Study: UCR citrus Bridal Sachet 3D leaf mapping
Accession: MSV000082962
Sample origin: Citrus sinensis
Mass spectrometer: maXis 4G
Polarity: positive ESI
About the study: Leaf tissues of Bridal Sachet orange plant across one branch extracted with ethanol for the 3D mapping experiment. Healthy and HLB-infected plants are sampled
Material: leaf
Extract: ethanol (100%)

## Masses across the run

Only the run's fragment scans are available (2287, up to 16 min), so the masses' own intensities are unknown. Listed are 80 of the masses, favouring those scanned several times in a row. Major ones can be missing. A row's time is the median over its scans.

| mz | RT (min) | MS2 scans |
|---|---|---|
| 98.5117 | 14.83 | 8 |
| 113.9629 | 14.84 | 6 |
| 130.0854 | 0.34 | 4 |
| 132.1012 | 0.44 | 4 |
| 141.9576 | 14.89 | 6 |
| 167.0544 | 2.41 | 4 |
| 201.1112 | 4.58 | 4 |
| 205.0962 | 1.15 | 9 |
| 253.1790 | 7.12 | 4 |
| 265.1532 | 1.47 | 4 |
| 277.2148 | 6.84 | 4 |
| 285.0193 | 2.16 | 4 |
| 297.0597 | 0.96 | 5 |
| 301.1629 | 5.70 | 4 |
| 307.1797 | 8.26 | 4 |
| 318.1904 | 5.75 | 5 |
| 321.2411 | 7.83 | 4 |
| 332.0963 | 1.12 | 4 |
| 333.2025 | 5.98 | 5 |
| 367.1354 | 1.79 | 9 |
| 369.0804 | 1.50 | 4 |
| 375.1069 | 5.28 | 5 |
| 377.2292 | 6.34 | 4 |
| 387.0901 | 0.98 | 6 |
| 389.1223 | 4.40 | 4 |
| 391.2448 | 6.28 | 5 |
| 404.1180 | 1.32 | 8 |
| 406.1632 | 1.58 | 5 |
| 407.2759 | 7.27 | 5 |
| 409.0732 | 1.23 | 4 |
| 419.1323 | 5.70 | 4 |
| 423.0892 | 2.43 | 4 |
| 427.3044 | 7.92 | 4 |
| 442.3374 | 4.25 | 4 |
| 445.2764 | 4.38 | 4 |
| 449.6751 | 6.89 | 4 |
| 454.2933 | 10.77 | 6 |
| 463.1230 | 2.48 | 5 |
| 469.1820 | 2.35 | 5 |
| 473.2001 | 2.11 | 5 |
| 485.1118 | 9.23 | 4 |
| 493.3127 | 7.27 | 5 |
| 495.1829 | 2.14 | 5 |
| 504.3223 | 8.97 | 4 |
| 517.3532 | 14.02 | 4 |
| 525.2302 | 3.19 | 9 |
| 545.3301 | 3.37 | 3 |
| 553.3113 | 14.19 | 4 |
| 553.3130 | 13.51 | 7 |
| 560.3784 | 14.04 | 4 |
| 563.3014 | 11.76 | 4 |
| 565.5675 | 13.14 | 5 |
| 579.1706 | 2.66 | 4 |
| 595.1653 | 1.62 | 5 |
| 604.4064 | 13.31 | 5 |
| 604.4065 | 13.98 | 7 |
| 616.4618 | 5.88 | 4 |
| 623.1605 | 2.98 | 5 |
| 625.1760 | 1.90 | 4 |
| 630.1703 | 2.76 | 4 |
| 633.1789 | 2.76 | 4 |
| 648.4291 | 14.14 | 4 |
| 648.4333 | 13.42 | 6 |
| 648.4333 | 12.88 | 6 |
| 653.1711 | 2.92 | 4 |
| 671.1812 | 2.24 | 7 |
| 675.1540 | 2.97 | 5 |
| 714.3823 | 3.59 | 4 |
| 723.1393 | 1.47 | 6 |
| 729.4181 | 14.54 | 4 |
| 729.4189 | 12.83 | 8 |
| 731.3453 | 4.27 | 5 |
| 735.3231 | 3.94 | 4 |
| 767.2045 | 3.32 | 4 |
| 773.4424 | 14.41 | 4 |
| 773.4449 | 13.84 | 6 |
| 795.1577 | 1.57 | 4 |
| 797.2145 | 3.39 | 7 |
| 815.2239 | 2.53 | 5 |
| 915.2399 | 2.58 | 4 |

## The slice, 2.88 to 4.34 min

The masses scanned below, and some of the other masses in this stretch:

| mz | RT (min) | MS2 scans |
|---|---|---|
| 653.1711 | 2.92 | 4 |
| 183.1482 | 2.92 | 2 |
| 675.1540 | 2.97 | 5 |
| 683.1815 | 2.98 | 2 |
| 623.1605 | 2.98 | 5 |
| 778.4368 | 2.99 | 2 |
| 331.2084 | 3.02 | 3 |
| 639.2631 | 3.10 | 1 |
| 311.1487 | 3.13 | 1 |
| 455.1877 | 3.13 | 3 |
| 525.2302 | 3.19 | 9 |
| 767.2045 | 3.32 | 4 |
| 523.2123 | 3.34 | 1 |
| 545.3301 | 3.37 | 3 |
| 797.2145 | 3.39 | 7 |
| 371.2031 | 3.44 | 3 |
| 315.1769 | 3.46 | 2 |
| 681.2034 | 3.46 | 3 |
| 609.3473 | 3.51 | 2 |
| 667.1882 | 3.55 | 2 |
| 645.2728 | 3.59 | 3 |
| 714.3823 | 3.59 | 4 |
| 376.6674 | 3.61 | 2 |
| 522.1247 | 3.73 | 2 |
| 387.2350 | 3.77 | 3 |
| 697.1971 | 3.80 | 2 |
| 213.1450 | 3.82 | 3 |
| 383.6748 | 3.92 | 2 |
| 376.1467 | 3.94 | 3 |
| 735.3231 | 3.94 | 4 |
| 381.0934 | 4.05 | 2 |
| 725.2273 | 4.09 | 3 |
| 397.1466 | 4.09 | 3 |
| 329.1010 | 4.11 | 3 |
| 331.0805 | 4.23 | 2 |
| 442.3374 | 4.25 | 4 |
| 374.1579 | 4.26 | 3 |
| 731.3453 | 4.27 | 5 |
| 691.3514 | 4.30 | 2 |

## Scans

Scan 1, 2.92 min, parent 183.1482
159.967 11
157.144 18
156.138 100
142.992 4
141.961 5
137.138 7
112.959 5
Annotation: C10H19N2O+; most likely C10H18N2O as [M+H]+. No structure assigned.
Peak formulas, by exact mass: m/z 156.138 C9H18NO+ loss of HCN

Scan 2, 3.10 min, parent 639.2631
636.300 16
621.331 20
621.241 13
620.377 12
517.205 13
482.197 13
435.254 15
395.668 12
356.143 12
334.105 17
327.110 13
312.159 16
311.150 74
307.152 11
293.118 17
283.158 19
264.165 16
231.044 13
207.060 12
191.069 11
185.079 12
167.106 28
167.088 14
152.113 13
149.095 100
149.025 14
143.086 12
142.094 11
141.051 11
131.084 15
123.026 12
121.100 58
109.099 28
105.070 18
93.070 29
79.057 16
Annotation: Best ion formula, uncertain: C31H43O14+.
Peak formulas, by exact mass: m/z 517.205 C27H33O10+ loss of C4H10O4 | m/z 311.150 C16H23O6+ | m/z 307.152 C17H23O5+ | m/z 293.118 C19H17O3+ | m/z 191.069 C11H11O3+ | m/z 185.079 C9H13O4+ | m/z 167.106 C10H15O2+ | m/z 149.095 C10H13O+ | m/z 143.086 C11H11+ | m/z 131.084 C10H11+ | m/z 121.100 C9H13+ | m/z 109.099 C8H13+ | m/z 105.070 C8H9+ | m/z 93.070 C7H9+

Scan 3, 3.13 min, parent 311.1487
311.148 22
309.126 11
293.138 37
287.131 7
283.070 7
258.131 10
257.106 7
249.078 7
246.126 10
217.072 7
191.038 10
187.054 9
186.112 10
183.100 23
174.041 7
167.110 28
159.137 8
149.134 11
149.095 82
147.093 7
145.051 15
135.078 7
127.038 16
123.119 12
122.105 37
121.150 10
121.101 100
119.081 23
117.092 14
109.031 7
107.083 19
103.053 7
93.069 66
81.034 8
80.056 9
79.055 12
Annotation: Ion formula C16H23O6+; adduct and structure open.
Peak formulas, by exact mass: m/z 311.148 C16H23O6+ (precursor) | m/z 293.138 C16H21O5+ loss of H2O | m/z 217.072 C9H13O6+ loss of C7H10 | m/z 183.100 C10H15O3+ loss of C6H8O3 | m/z 159.137 C9H19O2+ loss of C7H4O4 | m/z 149.095 C10H13O+ loss of C6H10O5 | m/z 127.038 C6H7O3+ loss of C10H16O3 | m/z 121.101 C9H13+ loss of C7H10O6 | m/z 117.092 C6H13O2+ loss of C10H10O4 | m/z 103.053 C8H7+ | m/z 93.069 C7H9+ | m/z 81.034 C5H5O+ | m/z 79.055 C6H7+

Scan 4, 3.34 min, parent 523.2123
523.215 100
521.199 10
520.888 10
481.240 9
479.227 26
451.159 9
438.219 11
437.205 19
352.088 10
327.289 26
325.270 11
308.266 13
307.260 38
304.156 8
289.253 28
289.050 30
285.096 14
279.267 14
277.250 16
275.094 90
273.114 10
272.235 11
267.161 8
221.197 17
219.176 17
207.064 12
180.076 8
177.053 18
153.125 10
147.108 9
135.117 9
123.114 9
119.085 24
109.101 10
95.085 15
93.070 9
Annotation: By mass alone: 135.117 C10H15+, 119.085 C9H11+, 93.070 C7H9+. Formula: undetermined. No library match.

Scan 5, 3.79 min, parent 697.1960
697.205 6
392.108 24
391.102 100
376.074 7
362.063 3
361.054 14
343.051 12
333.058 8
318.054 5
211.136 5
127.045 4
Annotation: C31H37O18+; most likely C31H36O18 as [M+H]+. No structure assigned.
Structure candidates for C31H36O18 [M+H]+, most likely first: COc1cc(-c2oc3c(OC)c(O)c(OC)c(OC)c3c(=O)c2OC2OC(COC(=O)CC(C)(O)CC(=O)O)C(O)C(O)C2O)ccc1O (26%) | none of these (74%)
Peak formulas, by exact mass: m/z 391.102 C19H19O9+ | m/z 361.054 C17H13O9+ | m/z 333.058 C16H13O8+

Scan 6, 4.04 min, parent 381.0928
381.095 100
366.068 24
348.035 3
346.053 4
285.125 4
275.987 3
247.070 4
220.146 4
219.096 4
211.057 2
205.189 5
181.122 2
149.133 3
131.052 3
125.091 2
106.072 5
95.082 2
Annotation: Best ion formula, uncertain: C19H18NaO7+. A better scan would help confirm this.

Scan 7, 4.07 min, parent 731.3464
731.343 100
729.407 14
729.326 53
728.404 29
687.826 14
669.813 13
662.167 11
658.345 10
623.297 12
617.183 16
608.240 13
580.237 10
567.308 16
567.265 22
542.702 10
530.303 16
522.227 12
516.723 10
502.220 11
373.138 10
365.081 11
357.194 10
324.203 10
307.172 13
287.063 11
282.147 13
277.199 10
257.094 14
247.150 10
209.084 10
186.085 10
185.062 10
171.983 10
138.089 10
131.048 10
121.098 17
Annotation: Best ion formula, uncertain: C37H47N8O8+. Another ion of the same compound would help confirm this.
Peak formulas, by exact mass: m/z 731.343 C37H47N8O8+ (precursor) | m/z 247.150 C8H19N6O3+ | m/z 131.048 C9H7O+ | m/z 121.098 C4H13N2O2+

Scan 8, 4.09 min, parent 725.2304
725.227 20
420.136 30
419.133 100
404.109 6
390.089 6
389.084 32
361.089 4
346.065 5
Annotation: Tentatively Natsudaidain 3-(4-O-3-hydroxy-3-methylglutaroylglucoside), COc1ccc(-c2oc3c(OC)c(OC)c(OC)c(OC)c3c(=O)c2OC2OC(CO)C(OC(=O)CC(C)(O)CC(=O)O)C(O)C2O)cc1OC or a related isomer (C33H40O18, [M+H]+). Class: Flavonoids.
Structure candidates for C33H40O18 [M+H]+, most likely first: Natsudaidain 3-(4-O-3-hydroxy-3-methylglutaroylglucoside), COc1ccc(-c2oc3c(OC)c(OC)c(OC)c(OC)c3c(=O)c2OC2OC(CO)C(OC(=O)CC(C)(O)CC(=O)O)C(O)C2O)cc1OC (43%) | COc1ccc(-c2oc3c(OC)c(OC)c(OC)c(OC)c3c(=O)c2OC2OC(COC(=O)CC(C)(O)CC(=O)O)C(O)C(O)C2O)cc1OC (36%) | none of these (21%)
Peak formulas, by exact mass: m/z 419.133 C21H23O9+ | m/z 389.084 C19H17O9+

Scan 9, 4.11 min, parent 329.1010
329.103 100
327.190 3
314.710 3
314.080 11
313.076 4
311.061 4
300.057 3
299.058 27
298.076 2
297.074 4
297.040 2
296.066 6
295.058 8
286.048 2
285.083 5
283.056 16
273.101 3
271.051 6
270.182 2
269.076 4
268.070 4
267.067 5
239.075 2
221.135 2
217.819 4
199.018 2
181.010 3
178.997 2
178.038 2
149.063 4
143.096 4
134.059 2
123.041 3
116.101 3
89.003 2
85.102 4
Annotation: C18H17O6+; most likely C18H16O6 as [M+H]+. No structure assigned.

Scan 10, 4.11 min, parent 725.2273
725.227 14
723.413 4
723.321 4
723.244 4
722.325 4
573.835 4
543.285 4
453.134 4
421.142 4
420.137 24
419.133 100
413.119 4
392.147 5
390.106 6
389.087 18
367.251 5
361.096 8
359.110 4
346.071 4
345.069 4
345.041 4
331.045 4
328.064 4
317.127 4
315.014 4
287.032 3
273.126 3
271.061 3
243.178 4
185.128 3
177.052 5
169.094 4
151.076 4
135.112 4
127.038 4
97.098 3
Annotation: Best ion formula, uncertain: C33H41O18+.
Structure candidates for C33H40O18 [M+H]+, most likely first: Natsudaidain 3-(4-O-3-hydroxy-3-methylglutaroylglucoside), COc1ccc(-c2oc3c(OC)c(OC)c(OC)c(OC)c3c(=O)c2OC2OC(CO)C(OC(=O)CC(C)(O)CC(=O)O)C(O)C2O)cc1OC (8%) | COc1ccc(-c2oc3c(OC)c(OC)c(OC)c(OC)c3c(=O)c2OC2OC(COC(=O)CC(C)(O)CC(=O)O)C(O)C(O)C2O)cc1OC (8%) | none of these (84%)
Peak formulas, by exact mass: m/z 725.227 C33H41O18+ (precursor) | m/z 419.133 C21H23O9+ | m/z 389.087 C19H17O9+ | m/z 361.096 C11H21O13+ | m/z 331.045 C16H11O8+ | m/z 177.052 C10H9O3+

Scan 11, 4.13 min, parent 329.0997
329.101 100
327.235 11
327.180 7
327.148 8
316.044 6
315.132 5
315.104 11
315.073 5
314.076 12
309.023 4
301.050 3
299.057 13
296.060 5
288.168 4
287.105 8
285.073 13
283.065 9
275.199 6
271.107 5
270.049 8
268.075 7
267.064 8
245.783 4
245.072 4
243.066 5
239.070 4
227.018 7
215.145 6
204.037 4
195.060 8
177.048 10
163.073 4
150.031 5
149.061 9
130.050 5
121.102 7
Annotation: Ion formula C18H17O6+; adduct and structure open. A better scan would help confirm this.

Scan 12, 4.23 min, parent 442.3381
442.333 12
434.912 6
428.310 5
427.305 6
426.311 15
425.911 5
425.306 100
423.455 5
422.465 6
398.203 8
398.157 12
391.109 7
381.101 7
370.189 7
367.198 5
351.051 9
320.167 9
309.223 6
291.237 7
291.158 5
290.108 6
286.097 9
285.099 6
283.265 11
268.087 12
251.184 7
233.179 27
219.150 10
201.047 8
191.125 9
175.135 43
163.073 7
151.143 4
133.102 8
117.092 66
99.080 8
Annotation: Best ion formula, uncertain: C21H48NO8+.
Peak formulas, by exact mass: m/z 442.333 C21H48NO8+ (precursor) | m/z 425.306 C21H45O8+ loss of NH3 | m/z 251.184 C12H27O5+ loss of C9H21NO3 | m/z 133.102 C10H13+ | m/z 117.092 C6H13O2+ | m/z 99.080 C6H11O+

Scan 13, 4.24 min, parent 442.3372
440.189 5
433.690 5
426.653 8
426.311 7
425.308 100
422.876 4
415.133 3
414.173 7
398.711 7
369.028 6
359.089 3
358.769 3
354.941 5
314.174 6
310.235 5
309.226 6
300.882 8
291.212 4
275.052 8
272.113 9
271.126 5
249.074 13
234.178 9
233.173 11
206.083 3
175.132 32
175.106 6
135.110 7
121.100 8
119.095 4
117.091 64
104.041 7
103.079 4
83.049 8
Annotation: Tentatively PPG (7), CC(O)COC(C)COC(C)COC(C)COC(C)COC(C)COC(C)CO or a related isomer (C21H44O8, [M+NH4]+). Class: Organooxygen compounds.
Structure candidates for C21H44O8 [M+NH4]+, most likely first: PPG (7), CC(O)COC(C)COC(C)COC(C)COC(C)COC(C)COC(C)CO (21%) | OCCCOCCCOCCCOCCCOCCCOCCCOCCCO (10%) | CC(O)COCC(C)OCC(C)OCC(C)OCC(C)OCC(C)OCC(C)O (5%) | none of these (64%)
Peak formulas, by exact mass: m/z 425.308 C21H45O8+ loss of NH3 | m/z 310.235 C18H32NO3+ | m/z 309.226 C15H33O6+ loss of C6H15NO2 | m/z 233.173 C12H25O4+ | m/z 175.132 C9H19O3+ | m/z 121.100 C9H13+ | m/z 117.091 C6H13O2+ | m/z 83.049 C5H7O+

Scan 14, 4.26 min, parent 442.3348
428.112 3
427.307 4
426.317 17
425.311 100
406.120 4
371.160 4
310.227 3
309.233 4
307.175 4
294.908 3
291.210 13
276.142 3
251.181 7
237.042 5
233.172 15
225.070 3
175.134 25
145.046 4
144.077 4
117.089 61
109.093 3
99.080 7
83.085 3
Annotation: Ion formula C21H48NO8+; adduct and structure open. Class: Organooxygen compounds.
Peak formulas, by exact mass: m/z 425.311 C21H45O8+ loss of NH3 | m/z 233.172 C12H25O4+ | m/z 117.089 C6H13O2+ | m/z 99.080 C6H11O+

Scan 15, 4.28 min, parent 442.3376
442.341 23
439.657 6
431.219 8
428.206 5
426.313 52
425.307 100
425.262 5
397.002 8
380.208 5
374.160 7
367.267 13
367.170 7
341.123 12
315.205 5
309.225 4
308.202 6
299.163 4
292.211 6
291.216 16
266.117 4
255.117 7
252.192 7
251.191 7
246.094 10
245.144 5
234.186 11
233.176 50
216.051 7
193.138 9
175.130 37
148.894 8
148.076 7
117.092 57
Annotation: Best ion formula, uncertain: C21H48NO8+. Another ion of the same compound would help confirm this.
Peak formulas, by exact mass: m/z 425.307 C21H45O8+ loss of NH3 | m/z 367.267 C18H39O7+ loss of C3H9NO | m/z 309.225 C15H33O6+ loss of C6H15NO2 | m/z 234.186 C15H24NO+ | m/z 117.092 C6H13O2+

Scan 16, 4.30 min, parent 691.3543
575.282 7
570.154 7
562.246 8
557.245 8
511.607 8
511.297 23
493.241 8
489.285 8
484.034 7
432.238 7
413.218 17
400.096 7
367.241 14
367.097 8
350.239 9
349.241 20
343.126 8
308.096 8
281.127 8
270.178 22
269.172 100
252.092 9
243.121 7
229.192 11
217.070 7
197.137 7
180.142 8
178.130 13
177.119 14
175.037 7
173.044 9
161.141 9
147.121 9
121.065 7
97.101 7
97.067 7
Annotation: By mass alone: 97.101 C7H13+. Formula: undetermined. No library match.

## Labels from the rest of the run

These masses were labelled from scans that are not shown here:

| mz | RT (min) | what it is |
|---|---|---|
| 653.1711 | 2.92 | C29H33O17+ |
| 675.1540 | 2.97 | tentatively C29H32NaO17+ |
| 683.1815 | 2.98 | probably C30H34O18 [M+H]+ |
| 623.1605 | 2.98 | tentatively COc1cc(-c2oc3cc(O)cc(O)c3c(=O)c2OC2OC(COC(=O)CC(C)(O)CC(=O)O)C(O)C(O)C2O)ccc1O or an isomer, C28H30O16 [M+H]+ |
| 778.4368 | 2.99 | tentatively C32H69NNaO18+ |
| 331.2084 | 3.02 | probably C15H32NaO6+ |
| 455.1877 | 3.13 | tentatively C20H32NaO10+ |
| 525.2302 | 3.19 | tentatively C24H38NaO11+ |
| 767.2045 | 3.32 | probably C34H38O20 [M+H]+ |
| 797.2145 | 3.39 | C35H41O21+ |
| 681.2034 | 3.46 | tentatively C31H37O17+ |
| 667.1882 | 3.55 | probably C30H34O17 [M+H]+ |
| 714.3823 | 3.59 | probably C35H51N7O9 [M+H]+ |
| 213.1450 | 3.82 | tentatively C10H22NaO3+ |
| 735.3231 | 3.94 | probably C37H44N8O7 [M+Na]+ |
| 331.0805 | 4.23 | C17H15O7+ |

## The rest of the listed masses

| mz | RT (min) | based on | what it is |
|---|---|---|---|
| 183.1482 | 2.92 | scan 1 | probably C10H18N2O [M+H]+ |
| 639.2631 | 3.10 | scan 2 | tentatively C31H43O14+ |
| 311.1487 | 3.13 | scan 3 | C16H23O6+ |
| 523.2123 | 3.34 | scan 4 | unlabelled |
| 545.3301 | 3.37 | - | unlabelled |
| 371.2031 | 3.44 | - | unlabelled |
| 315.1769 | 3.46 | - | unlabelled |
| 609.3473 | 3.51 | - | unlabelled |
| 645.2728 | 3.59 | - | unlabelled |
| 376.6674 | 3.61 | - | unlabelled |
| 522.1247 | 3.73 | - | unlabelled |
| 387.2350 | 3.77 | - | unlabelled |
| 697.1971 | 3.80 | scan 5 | probably C31H36O18 [M+H]+ |
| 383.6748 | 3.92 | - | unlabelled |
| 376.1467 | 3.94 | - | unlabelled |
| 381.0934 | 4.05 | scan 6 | tentatively C19H18NaO7+ |
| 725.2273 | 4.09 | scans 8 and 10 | tentatively Natsudaidain 3-(4-O-3-hydroxy-3-methylglutaroylglucoside) or an isomer, C33H40O18 [M+H]+ |
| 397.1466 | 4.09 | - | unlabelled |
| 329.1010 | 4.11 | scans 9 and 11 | probably C18H16O6 [M+H]+ |
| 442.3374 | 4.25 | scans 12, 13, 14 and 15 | tentatively PPG (7) or an isomer, C21H44O8 [M+NH4]+, usually a lab contaminant |
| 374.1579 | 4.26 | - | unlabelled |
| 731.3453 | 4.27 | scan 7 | tentatively C37H47N8O8+ |
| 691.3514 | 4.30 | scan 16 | unlabelled |